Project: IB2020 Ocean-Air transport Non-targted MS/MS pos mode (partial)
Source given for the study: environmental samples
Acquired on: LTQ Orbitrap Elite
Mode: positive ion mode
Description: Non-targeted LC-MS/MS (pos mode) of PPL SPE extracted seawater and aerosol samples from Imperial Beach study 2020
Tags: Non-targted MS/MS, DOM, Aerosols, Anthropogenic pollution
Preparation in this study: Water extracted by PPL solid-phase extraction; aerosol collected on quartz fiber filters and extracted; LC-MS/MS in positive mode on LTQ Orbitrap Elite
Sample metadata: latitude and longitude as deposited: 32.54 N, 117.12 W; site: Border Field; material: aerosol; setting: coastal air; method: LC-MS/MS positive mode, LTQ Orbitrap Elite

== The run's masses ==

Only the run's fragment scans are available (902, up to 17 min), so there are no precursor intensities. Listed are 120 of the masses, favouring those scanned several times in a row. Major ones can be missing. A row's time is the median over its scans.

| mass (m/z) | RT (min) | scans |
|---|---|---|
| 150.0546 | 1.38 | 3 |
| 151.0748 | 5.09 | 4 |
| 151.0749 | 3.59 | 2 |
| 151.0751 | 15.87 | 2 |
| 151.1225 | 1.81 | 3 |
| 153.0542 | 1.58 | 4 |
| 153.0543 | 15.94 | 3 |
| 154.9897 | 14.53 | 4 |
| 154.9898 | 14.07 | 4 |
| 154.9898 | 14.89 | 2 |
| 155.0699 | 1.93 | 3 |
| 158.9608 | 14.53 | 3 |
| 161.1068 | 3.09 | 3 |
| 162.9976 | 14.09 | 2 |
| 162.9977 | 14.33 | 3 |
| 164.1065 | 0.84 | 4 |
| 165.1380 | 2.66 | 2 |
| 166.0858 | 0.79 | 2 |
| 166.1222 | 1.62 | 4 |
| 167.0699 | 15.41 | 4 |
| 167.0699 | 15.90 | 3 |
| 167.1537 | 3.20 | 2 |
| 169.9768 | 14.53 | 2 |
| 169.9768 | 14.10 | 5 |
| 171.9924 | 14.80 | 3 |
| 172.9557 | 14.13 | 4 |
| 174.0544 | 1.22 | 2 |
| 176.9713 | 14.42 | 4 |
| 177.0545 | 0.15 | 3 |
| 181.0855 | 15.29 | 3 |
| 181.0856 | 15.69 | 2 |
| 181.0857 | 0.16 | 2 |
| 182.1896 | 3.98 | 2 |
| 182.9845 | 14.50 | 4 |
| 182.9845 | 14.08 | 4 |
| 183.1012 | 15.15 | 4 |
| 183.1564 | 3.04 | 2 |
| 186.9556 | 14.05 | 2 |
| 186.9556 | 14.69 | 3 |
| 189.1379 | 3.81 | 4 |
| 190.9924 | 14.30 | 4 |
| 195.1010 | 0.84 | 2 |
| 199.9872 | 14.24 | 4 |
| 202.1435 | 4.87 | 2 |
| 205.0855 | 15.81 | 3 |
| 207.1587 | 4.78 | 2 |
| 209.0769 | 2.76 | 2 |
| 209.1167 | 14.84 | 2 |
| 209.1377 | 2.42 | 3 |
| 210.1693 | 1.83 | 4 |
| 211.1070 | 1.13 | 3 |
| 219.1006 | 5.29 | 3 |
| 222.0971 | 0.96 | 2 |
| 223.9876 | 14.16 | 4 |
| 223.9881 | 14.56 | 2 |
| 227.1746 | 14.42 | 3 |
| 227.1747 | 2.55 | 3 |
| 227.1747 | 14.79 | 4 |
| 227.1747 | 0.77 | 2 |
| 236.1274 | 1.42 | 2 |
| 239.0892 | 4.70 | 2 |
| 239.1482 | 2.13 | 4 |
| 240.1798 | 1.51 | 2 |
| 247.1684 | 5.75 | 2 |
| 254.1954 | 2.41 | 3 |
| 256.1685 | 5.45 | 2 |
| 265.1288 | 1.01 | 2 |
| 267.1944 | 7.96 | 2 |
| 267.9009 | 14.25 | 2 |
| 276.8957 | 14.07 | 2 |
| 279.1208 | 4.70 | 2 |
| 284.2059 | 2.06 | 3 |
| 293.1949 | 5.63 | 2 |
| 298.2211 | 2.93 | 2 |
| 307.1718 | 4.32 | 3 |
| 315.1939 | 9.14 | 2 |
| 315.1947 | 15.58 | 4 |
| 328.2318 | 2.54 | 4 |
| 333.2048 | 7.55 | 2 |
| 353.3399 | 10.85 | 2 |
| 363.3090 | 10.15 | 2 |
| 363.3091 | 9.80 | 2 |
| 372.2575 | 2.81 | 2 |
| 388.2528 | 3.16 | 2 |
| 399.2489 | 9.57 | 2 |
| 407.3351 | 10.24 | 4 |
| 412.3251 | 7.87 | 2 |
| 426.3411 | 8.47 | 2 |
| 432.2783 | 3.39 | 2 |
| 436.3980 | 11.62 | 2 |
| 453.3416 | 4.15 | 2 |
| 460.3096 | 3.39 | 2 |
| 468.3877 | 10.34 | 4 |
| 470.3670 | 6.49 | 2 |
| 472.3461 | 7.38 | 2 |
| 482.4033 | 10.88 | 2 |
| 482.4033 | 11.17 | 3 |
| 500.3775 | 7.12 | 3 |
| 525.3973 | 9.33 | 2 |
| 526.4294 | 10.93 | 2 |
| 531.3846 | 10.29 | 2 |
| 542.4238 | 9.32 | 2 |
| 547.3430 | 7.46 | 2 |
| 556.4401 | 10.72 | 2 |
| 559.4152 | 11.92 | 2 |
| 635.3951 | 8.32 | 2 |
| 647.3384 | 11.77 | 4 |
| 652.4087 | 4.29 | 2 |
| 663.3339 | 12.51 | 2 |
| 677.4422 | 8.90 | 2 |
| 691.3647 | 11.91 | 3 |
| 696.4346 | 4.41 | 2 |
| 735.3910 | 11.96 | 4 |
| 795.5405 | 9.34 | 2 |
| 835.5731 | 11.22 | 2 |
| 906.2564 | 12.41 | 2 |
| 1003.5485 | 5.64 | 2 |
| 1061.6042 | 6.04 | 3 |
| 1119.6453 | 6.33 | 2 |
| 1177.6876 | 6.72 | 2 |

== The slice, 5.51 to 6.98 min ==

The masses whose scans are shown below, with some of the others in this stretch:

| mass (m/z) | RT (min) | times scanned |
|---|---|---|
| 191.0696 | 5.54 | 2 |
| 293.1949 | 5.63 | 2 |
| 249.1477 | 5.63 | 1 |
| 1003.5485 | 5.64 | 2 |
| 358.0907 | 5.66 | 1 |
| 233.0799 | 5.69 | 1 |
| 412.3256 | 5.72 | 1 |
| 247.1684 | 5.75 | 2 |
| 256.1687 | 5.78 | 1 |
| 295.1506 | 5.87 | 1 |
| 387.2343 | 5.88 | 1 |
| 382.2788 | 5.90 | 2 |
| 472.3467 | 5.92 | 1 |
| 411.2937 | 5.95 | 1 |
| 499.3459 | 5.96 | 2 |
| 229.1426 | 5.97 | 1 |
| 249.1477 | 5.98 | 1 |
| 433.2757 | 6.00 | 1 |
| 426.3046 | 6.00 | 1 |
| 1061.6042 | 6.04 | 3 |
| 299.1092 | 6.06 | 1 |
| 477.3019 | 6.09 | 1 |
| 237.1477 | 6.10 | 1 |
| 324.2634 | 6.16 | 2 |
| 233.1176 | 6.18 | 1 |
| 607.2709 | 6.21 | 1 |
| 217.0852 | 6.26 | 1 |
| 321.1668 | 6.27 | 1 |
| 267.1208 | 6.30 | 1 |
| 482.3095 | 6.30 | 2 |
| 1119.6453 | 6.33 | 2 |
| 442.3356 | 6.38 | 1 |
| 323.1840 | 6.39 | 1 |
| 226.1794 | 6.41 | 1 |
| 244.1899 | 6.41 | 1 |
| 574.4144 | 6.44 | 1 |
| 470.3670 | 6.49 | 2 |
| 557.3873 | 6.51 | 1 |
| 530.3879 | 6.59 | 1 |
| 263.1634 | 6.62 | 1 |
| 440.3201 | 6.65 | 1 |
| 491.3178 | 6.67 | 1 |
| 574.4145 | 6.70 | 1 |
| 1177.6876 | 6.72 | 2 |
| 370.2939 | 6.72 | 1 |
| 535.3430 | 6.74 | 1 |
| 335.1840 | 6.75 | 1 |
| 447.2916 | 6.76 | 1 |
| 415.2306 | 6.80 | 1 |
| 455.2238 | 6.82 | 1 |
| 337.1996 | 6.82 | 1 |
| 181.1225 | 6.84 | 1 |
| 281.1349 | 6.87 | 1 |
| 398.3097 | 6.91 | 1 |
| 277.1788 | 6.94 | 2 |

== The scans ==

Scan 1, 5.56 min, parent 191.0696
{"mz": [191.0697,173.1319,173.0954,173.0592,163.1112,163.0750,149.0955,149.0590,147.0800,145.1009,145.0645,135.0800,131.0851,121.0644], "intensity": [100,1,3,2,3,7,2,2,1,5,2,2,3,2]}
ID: Ion formula probably C11H11O3+.
Peak formulas, by exact mass: 191.0697 = C11H11O3+ (precursor); 173.0592 = C11H9O2+ loss of H2O; 163.0750 = C10H11O2+ loss of CO; 149.0590 = C9H9O2+ loss of C2H2O; 147.0800 = C10H11O+ loss of CO2; 145.0645 = C10H9O+ loss of CH2O2; 135.0800 = C9H11O+ loss of C2O2; 121.0644 = C8H9O+ loss of C3H2O2

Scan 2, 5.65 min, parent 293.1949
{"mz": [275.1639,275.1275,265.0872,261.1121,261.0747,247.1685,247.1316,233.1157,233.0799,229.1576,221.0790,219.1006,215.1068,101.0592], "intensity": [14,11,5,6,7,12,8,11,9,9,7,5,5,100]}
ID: The ion is C14H29O6+. This scan alone may not settle the call.
Peak formulas, by exact mass: 101.0592 = C5H9O2+ loss of C9H20O4

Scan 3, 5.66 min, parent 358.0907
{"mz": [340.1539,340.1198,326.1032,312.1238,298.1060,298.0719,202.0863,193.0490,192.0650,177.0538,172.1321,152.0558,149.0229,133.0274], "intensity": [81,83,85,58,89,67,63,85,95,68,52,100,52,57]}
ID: Ion formula probably C18H16NO7+. This ion alone may not settle the call.

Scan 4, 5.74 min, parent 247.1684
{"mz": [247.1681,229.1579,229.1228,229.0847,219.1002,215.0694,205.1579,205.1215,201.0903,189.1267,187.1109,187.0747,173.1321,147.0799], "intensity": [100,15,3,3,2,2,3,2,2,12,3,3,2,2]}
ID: The ion is C16H23O2+.
Peak formulas, by exact mass: 247.1681 = C16H23O2+ (precursor); 229.1579 = C16H21O+ loss of H2O; 205.1579 = C14H21O+ loss of C2H2O; 205.1215 = C13H17O2+ loss of C3H6; 189.1267 = C13H17O+ loss of C3H6O; 187.1109 = C13H15O+ loss of C3H8O; 173.1321 = C13H17+ loss of C3H6O2; 147.0799 = C10H11O+ loss of C6H12O

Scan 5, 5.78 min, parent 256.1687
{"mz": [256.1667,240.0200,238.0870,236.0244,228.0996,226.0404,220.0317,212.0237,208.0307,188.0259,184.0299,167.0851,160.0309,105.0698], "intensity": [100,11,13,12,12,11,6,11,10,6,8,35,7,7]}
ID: Fragments with one fitting formula: 167.0851 C13H11+, 105.0698 C8H9+. No formula scored well. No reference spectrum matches.

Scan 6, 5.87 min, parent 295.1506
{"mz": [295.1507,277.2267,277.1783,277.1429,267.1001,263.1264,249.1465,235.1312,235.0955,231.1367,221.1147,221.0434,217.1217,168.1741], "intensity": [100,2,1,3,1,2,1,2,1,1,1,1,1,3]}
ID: Ion formula probably C14H24NaO5+. This scan alone may not settle the call.

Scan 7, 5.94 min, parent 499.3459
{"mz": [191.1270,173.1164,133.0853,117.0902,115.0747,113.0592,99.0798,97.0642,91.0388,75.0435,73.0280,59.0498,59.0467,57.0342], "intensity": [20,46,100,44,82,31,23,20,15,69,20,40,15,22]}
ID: C24H51O10+; most likely C24H50O10 as [M+H]+. No structure assigned.
Peak formulas, by exact mass: 191.1270 = C9H19O4+; 173.1164 = C9H17O3+; 133.0853 = C6H13O3+; 117.0902 = C6H13O2+; 115.0747 = C6H11O2+; 113.0592 = C6H9O2+; 99.0798 = C6H11O+; 97.0642 = C6H9O+; 91.0388 = C3H7O3+; 75.0435 = C3H7O2+; 73.0280 = C3H5O2+; 59.0498 = C3H7O+; 57.0342 = C3H5O+

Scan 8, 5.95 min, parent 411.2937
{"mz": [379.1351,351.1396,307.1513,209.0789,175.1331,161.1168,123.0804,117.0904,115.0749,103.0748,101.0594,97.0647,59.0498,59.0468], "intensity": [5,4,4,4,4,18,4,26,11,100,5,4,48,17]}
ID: C20H43O8+; most likely C20H42O8 as [M+H]+. No structure assigned.
Peak formulas, by exact mass: 161.1168 = C8H17O3+; 117.0904 = C6H13O2+; 115.0749 = C6H11O2+; 103.0748 = C5H11O2+; 101.0594 = C5H9O2+; 59.0498 = C3H7O+

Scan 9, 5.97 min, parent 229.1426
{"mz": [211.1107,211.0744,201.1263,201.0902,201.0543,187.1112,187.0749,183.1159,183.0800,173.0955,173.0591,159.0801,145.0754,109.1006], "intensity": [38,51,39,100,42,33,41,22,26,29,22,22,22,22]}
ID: The ion is C12H21O4+. This scan alone may not settle the call.

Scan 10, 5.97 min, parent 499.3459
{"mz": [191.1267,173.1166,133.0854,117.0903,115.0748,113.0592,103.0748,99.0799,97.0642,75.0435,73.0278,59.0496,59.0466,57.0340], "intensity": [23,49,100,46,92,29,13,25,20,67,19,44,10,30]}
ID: C24H51O10+; most likely C24H50O10 as [M+H]+. No structure assigned.
Peak formulas, by exact mass: 191.1267 = C9H19O4+; 173.1166 = C9H17O3+; 133.0854 = C6H13O3+; 117.0903 = C6H13O2+; 115.0748 = C6H11O2+; 113.0592 = C6H9O2+; 103.0748 = C5H11O2+; 99.0799 = C6H11O+; 97.0642 = C6H9O+; 75.0435 = C3H7O2+; 73.0278 = C3H5O2+; 59.0496 = C3H7O+; 57.0340 = C3H5O+

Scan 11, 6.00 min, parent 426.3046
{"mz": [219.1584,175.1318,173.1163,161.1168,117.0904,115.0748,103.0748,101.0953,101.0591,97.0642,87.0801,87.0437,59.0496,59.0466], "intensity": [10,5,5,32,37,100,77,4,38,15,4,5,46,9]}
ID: C20H44NO8+; most likely C20H40O8 as [M+NH4]+. No structure assigned.
Peak formulas, by exact mass: 219.1584 = C11H23O4+; 175.1318 = C9H19O3+; 173.1163 = C9H17O3+; 161.1168 = C8H17O3+; 117.0904 = C6H13O2+; 115.0748 = C6H11O2+; 103.0748 = C5H11O2+; 101.0953 = C6H13O+; 101.0591 = C5H9O2+; 97.0642 = C6H9O+; 87.0801 = C5H11O+; 87.0437 = C4H7O2+; 59.0496 = C3H7O+

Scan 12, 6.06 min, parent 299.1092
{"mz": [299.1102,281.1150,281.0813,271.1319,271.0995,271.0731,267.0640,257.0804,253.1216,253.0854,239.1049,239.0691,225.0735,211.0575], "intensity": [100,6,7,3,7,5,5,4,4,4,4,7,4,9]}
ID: Likely calcium adduct ion: CaC12H23N2O2S+.

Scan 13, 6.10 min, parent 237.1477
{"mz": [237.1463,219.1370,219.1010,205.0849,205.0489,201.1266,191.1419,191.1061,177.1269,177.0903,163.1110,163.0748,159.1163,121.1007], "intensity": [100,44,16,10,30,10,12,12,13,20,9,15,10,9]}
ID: The ion is C14H21O3+.
Peak formulas, by exact mass: 237.1463 = C14H21O3+ (precursor); 219.1370 = C14H19O2+ loss of H2O; 201.1266 = C14H17O+ loss of 2 H2O; 191.1419 = C13H19O+ loss of CH2O2; 191.1061 = C12H15O2+ loss of C2H6O; 177.1269 = C12H17O+ loss of C2H4O2; 177.0903 = C11H13O2+ loss of C3H8O; 163.1110 = C11H15O+ loss of C3H6O2; 163.0748 = C10H11O2+ loss of C4H10O; 159.1163 = C12H15+ loss of C2H6O3; 121.1007 = C9H13+ loss of C5H8O3

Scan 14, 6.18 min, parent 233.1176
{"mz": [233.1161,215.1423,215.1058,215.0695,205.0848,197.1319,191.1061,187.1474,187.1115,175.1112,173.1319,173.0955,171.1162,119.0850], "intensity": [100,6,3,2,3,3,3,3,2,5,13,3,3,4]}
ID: Neutral losses: H2O to 215.1058, C2H2O to 191.1061, CH2O2 to 187.1115, C2H4O2 to 173.0955. Fragments with one fitting formula: 173.1319 C13H17+, 171.1162 C13H15+, 119.0850 C9H11+. No formula scored well. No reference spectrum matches.

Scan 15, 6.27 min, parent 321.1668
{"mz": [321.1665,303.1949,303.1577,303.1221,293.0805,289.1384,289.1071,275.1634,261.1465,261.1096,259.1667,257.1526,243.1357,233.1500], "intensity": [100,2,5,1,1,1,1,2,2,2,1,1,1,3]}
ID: Ion formula probably C16H26NaO5+. This scan alone may not settle the call.

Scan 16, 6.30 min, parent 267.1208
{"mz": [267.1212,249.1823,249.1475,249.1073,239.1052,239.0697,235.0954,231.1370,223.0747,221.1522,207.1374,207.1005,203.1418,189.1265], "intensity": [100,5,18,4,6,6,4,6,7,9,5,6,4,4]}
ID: Neutral losses: CH4O to 235.0954, C2H4O2 to 207.1005. No formula scored well. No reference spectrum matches.

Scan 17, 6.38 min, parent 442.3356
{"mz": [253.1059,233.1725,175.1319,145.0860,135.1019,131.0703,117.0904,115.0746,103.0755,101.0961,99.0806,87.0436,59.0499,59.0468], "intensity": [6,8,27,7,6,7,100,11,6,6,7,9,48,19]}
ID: Likely PPG (7), CC(O)COC(C)COC(C)COC(C)COC(C)COC(C)COC(C)CO or a close isomer (C21H44O8, [M+NH4]+). Likely class: Organooxygen compounds.
Peak formulas, by exact mass: 175.1319 = C9H19O3+; 145.0860 = C7H13O3+; 135.1019 = C6H15O3+; 131.0703 = C6H11O3+; 117.0904 = C6H13O2+; 115.0746 = C6H11O2+; 103.0755 = C5H11O2+; 101.0961 = C6H13O+; 99.0806 = C6H11O+; 87.0436 = C4H7O2+; 59.0499 = C3H7O+
Structure candidates for C21H44O8 [M+NH4]+, most likely first: PPG (7), CC(O)COC(C)COC(C)COC(C)COC(C)COC(C)COC(C)CO 0.49; CC(O)COCC(C)OCC(C)OCC(C)OCC(C)OCC(C)OCC(C)O 0.06; something else 0.45

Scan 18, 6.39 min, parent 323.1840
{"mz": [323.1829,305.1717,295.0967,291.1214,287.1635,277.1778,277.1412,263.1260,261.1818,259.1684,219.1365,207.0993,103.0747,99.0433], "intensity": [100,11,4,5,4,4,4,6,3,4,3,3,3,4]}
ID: The ion is C18H27O5+.
Peak formulas, by exact mass: 323.1829 = C18H27O5+ (precursor); 287.1635 = C18H23O3+ loss of 2 H2O; 277.1778 = C17H25O3+ loss of CH2O2; 277.1412 = C16H21O4+ loss of C2H6O; 263.1260 = C15H19O4+ loss of C3H8O; 259.1684 = C17H23O2+ loss of CH2O2 + H2O; 219.1365 = C14H19O2+ loss of C4H8O3; 103.0747 = C5H11O2+; 99.0433 = C5H7O2+

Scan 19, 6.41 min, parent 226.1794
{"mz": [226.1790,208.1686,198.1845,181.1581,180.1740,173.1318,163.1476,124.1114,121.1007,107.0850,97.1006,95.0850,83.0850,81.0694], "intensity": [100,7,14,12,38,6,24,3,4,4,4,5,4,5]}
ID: The ion is C13H24NO2+.
Peak formulas, by exact mass: 226.1790 = C13H24NO2+ (precursor); 208.1686 = C13H22NO+ loss of H2O; 198.1845 = C12H24NO+ loss of CO; 181.1581 = C12H21O+ loss of CH3NO; 180.1740 = C12H22N+ loss of CH2O2; 173.1318 = C13H17+ loss of 2 H2O + NH3; 163.1476 = C12H19+ loss of CH5NO2; 124.1114 = C8H14N+ loss of C5H10O2; 121.1007 = C9H13+ loss of C4H11NO2; 107.0850 = C8H11+ loss of C5H13NO2; 97.1006 = C7H13+ loss of C6H11NO2; 95.0850 = C7H11+ loss of C6H13NO2; 83.0850 = C6H11+ loss of C7H13NO2; 81.0694 = C6H9+ loss of C7H15NO2

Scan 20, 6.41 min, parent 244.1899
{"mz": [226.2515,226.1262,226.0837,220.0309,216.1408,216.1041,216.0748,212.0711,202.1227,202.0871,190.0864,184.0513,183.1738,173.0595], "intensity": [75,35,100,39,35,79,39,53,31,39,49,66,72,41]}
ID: Ion formula probably C13H26NO3+. This scan alone may not settle the call.

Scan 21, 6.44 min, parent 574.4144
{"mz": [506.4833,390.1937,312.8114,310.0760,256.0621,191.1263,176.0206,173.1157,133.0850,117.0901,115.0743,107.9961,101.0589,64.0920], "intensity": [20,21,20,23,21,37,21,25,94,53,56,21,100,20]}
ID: C27H60NO11+; most likely C27H56O11 as [M+NH4]+. No structure assigned. This scan alone may not settle the call.
Peak formulas, by exact mass: 191.1263 = C9H19O4+; 173.1157 = C9H17O3+; 133.0850 = C6H13O3+; 117.0901 = C6H13O2+; 115.0743 = C6H11O2+; 101.0589 = C5H9O2+

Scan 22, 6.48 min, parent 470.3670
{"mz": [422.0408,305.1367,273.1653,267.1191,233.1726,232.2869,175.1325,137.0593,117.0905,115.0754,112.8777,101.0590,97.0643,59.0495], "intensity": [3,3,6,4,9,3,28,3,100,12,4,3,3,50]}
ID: C23H52NO8+; most likely C23H48O8 as [M+NH4]+. No structure assigned. Likely class: Organooxygen compounds.
Peak formulas, by exact mass: 175.1325 = C9H19O3+; 117.0905 = C6H13O2+; 115.0754 = C6H11O2+; 59.0495 = C3H7O+
Structure candidates for C23H48O8 [M+NH4]+, most likely first: CCOCC(C)OCC(C)OCC(C)OCC(C)OCC(C)OCC(C)OCC(C)O 0.19; CCOC(C)COC(C)COC(C)COC(C)COC(C)COC(C)COC(C)CO 0.18; something else 0.63

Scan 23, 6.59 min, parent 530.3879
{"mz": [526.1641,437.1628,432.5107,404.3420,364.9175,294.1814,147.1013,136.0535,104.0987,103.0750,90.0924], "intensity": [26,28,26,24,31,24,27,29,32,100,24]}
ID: The ion is C25H56NO10+. This scan alone may not settle the call.

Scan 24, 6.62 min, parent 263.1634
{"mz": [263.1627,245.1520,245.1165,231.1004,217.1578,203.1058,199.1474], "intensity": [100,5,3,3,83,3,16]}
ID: The ion is C16H23O3+.
Peak formulas, by exact mass: 263.1627 = C16H23O3+ (precursor); 245.1520 = C16H21O2+ loss of H2O; 217.1578 = C15H21O+ loss of CH2O2; 199.1474 = C15H19+ loss of CH2O2 + H2O

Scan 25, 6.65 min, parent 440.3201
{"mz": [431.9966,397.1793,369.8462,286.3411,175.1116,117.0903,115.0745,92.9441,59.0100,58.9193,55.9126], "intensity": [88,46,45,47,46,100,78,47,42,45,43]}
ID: The ion is C21H46NO8+. This scan alone may not settle the call.

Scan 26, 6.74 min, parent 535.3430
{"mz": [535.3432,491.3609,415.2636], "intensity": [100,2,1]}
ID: Ion formula probably C25H52NaO10+. This ion alone may not settle the call.

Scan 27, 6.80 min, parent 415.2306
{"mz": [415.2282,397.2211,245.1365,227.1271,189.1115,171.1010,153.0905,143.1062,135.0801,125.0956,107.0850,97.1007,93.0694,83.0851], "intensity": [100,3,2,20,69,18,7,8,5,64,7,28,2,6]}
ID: The ion is C21H35O8+.
Peak formulas, by exact mass: 415.2282 = C21H35O8+ (precursor); 397.2211 = C21H33O7+ loss of H2O; 227.1271 = C12H19O4+ loss of C9H16O4; 189.1115 = C9H17O4+; 171.1010 = C9H15O3+; 153.0905 = C9H13O2+; 143.1062 = C8H15O2+; 135.0801 = C9H11O+; 125.0956 = C8H13O+; 107.0850 = C8H11+; 97.1007 = C7H13+; 83.0851 = C6H11+

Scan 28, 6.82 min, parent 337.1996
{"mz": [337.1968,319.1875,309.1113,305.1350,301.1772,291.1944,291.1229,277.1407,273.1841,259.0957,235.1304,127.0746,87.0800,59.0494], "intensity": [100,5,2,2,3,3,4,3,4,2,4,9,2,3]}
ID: Neutral losses: 2 H2O to 301.1772, CH2O2 to 291.1944, CH2O2 + H2O to 273.1841. Fragments with one fitting formula: 127.0746 C7H11O2+, 87.0800 C5H11O+. No formula scored well. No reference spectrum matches.

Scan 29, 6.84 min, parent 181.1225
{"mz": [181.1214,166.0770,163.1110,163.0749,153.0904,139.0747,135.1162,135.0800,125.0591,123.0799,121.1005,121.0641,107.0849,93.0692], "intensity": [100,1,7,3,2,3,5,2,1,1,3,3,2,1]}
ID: Neutral losses: H2O to 163.1110, C3H6 to 139.0747, CH2O2 to 135.1162, C2H4O2 to 121.1005. Fragments with one fitting formula: 163.1110 C11H15O+, 153.0904 C9H13O2+, 139.0747 C8H11O2+, 135.1162 C10H15+, 135.0800 C9H11O+, 125.0591 C7H9O2+, 123.0799 C8H11O+, 121.1005 C9H13+, 121.0641 C8H9O+, 107.0849 C8H11+, 93.0692 C7H9+. No formula scored well. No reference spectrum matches.

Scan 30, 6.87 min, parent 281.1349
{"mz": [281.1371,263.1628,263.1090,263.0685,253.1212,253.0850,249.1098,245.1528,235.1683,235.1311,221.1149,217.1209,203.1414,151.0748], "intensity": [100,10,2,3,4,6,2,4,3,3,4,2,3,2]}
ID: Neutral losses: C2H4O2 to 221.1149. No formula scored well. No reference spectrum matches.

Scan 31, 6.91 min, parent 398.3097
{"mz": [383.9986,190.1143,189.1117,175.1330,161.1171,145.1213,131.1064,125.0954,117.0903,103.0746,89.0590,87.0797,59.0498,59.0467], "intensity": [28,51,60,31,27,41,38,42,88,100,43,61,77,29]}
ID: C19H44NO7+; most likely C19H40O7 as [M+NH4]+. No structure assigned. Likely class: Organooxygen compounds. This scan alone may not settle the call.
Peak formulas, by exact mass: 189.1117 = C9H17O4+; 161.1171 = C8H17O3+; 145.1213 = C8H17O2+; 131.1064 = C7H15O2+; 125.0954 = C8H13O+; 117.0903 = C6H13O2+; 103.0746 = C5H11O2+; 89.0590 = C4H9O2+; 87.0797 = C5H11O+; 59.0498 = C3H7O+

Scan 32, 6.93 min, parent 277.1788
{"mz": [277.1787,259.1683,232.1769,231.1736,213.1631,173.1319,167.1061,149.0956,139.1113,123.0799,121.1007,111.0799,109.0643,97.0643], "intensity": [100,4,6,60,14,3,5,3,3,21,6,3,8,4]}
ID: Tentatively 13-Keto-8(14)-Podocarpen-18-oic acid, CC1(C(=O)O)CCCC2(C)C3CCC(=O)C=C3CCC12 (C17H24O3, [M+H]+).
Peak formulas, by exact mass: 277.1787 = C17H25O3+ (precursor); 259.1683 = C17H23O2+ loss of H2O; 231.1736 = C16H23O+ loss of CH2O2; 213.1631 = C16H21+ loss of CH2O2 + H2O; 173.1319 = C13H17+ loss of C4H8O3; 167.1061 = C10H15O2+ loss of C7H10O; 149.0956 = C10H13O+ loss of C7H12O2; 139.1113 = C9H15O+ loss of C8H10O2; 123.0799 = C8H11O+ loss of C9H14O2; 121.1007 = C9H13+ loss of C8H12O3; 111.0799 = C7H11O+ loss of C10H14O2; 109.0643 = C7H9O+ loss of C10H16O2; 97.0643 = C6H9O+ loss of C11H16O2
Structure candidates for C17H24O3 [M+H]+, most likely first: 13-Keto-8(14)-Podocarpen-18-oic acid, CC1(C(=O)O)CCCC2(C)C3CCC(=O)C=C3CCC12 0.60; CC1(C(=O)O)CCC2C(CCC3=CC(=O)CCC32C)C1 0.04; CC(C)=C1CC(C)(C(=O)O)C23CCCC12CC(=O)CC3 0.03; something else 0.33

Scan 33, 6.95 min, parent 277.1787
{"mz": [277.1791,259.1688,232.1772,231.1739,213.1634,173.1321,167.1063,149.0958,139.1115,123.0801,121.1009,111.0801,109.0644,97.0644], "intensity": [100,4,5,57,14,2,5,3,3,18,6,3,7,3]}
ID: Tentatively 13-Keto-8(14)-Podocarpen-18-oic acid, CC1(C(=O)O)CCCC2(C)C3CCC(=O)C=C3CCC12 (C17H24O3, [M+H]+).
Peak formulas, by exact mass: 277.1791 = C17H25O3+ (precursor); 259.1688 = C17H23O2+ loss of H2O; 231.1739 = C16H23O+ loss of CH2O2; 213.1634 = C16H21+ loss of CH2O2 + H2O; 173.1321 = C13H17+ loss of C4H8O3; 167.1063 = C10H15O2+ loss of C7H10O; 149.0958 = C10H13O+ loss of C7H12O2; 139.1115 = C9H15O+ loss of C8H10O2; 123.0801 = C8H11O+ loss of C9H14O2; 121.1009 = C9H13+ loss of C8H12O3; 111.0801 = C7H11O+ loss of C10H14O2; 109.0644 = C7H9O+ loss of C10H16O2; 97.0644 = C6H9O+ loss of C11H16O2
Structure candidates for C17H24O3 [M+H]+, most likely first: 13-Keto-8(14)-Podocarpen-18-oic acid, CC1(C(=O)O)CCCC2(C)C3CCC(=O)C=C3CCC12 0.60; CC1(C(=O)O)CCC2C(CCC3=CC(=O)CCC32C)C1 0.04; CC(C)=C1CC(C)(C(=O)O)C23CCCC12CC(=O)CC3 0.03; something else 0.33

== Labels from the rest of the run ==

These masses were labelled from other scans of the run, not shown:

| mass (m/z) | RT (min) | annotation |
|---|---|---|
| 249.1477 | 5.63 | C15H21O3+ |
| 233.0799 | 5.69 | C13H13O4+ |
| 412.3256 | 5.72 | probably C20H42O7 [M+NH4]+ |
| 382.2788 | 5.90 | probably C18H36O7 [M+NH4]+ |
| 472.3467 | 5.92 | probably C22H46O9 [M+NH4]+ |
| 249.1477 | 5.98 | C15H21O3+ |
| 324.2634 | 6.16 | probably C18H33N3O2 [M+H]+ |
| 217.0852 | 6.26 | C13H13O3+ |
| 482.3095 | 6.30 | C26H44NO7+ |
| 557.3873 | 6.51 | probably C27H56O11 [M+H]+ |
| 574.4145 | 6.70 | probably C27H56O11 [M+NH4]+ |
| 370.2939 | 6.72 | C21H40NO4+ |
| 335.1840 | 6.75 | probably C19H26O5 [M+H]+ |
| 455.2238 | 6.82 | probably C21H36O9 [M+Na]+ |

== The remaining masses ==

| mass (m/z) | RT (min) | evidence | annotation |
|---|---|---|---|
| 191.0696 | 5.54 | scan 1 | tentatively C11H11O3+ |
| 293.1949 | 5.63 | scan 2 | probably C14H29O6+ |
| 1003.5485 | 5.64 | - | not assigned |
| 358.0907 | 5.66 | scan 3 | tentatively C18H16NO7+ |
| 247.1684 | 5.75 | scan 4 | C16H23O2+ |
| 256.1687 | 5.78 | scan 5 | not assigned |
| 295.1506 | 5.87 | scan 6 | tentatively C14H24NaO5+ |
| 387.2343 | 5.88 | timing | probably [M+Na]+ of the molecule that gives 382.2788 (C18H36O7) |
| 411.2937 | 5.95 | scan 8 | probably C20H42O8 [M+H]+ |
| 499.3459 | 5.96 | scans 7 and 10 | probably C24H50O10 [M+H]+ |
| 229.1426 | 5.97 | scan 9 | probably C12H21O4+ |
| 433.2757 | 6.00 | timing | probably [M+Na]+ of the molecule that gives 411.2937 (C20H42O8) |
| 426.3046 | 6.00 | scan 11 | probably C20H40O8 [M+NH4]+ |
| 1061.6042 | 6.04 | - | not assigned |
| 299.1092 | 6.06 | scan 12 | probably a calcium adduct ion |
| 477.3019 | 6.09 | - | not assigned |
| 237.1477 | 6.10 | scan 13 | C14H21O3+ |
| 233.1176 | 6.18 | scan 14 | not assigned |
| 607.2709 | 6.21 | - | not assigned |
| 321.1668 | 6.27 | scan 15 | tentatively C16H26NaO5+ |
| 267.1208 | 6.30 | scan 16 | not assigned |
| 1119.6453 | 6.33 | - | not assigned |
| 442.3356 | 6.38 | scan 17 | likely PPG (7) or an isomer, C21H44O8 [M+NH4]+, usually a lab contaminant |
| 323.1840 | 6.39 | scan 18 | C18H27O5+ |
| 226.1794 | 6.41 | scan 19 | C13H24NO2+ |
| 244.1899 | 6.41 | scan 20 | tentatively C13H26NO3+ |
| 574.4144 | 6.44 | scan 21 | probably C27H56O11 [M+NH4]+ |
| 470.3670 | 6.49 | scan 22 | probably C23H48O8 [M+NH4]+ |
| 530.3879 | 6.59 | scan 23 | probably C25H56NO10+ |
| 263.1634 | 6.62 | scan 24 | C16H23O3+ |
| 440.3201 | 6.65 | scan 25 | probably C21H46NO8+ |
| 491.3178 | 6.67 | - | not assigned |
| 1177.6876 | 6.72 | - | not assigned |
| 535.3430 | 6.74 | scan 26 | tentatively C25H52NaO10+ |
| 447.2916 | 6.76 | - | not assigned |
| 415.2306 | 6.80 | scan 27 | C21H35O8+ |
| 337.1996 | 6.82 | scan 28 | not assigned |
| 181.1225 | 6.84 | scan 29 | not assigned |
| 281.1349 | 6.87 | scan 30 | not assigned |
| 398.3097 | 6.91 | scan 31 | probably C19H40O7 [M+NH4]+ |
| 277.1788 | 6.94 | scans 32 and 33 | tentatively 13-Keto-8(14)-Podocarpen-18-oic acid, C17H24O3 [M+H]+ |

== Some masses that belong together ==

- At 5.90 min, 2 masses probably come from one molecule, C18H36O7: 382.2788 [M+NH4]+ and 387.2343 [M+Na]+.
- At 5.95 min, 2 masses probably come from one molecule, C20H42O8: 411.2937 [M+H]+ and 433.2757 [M+Na]+.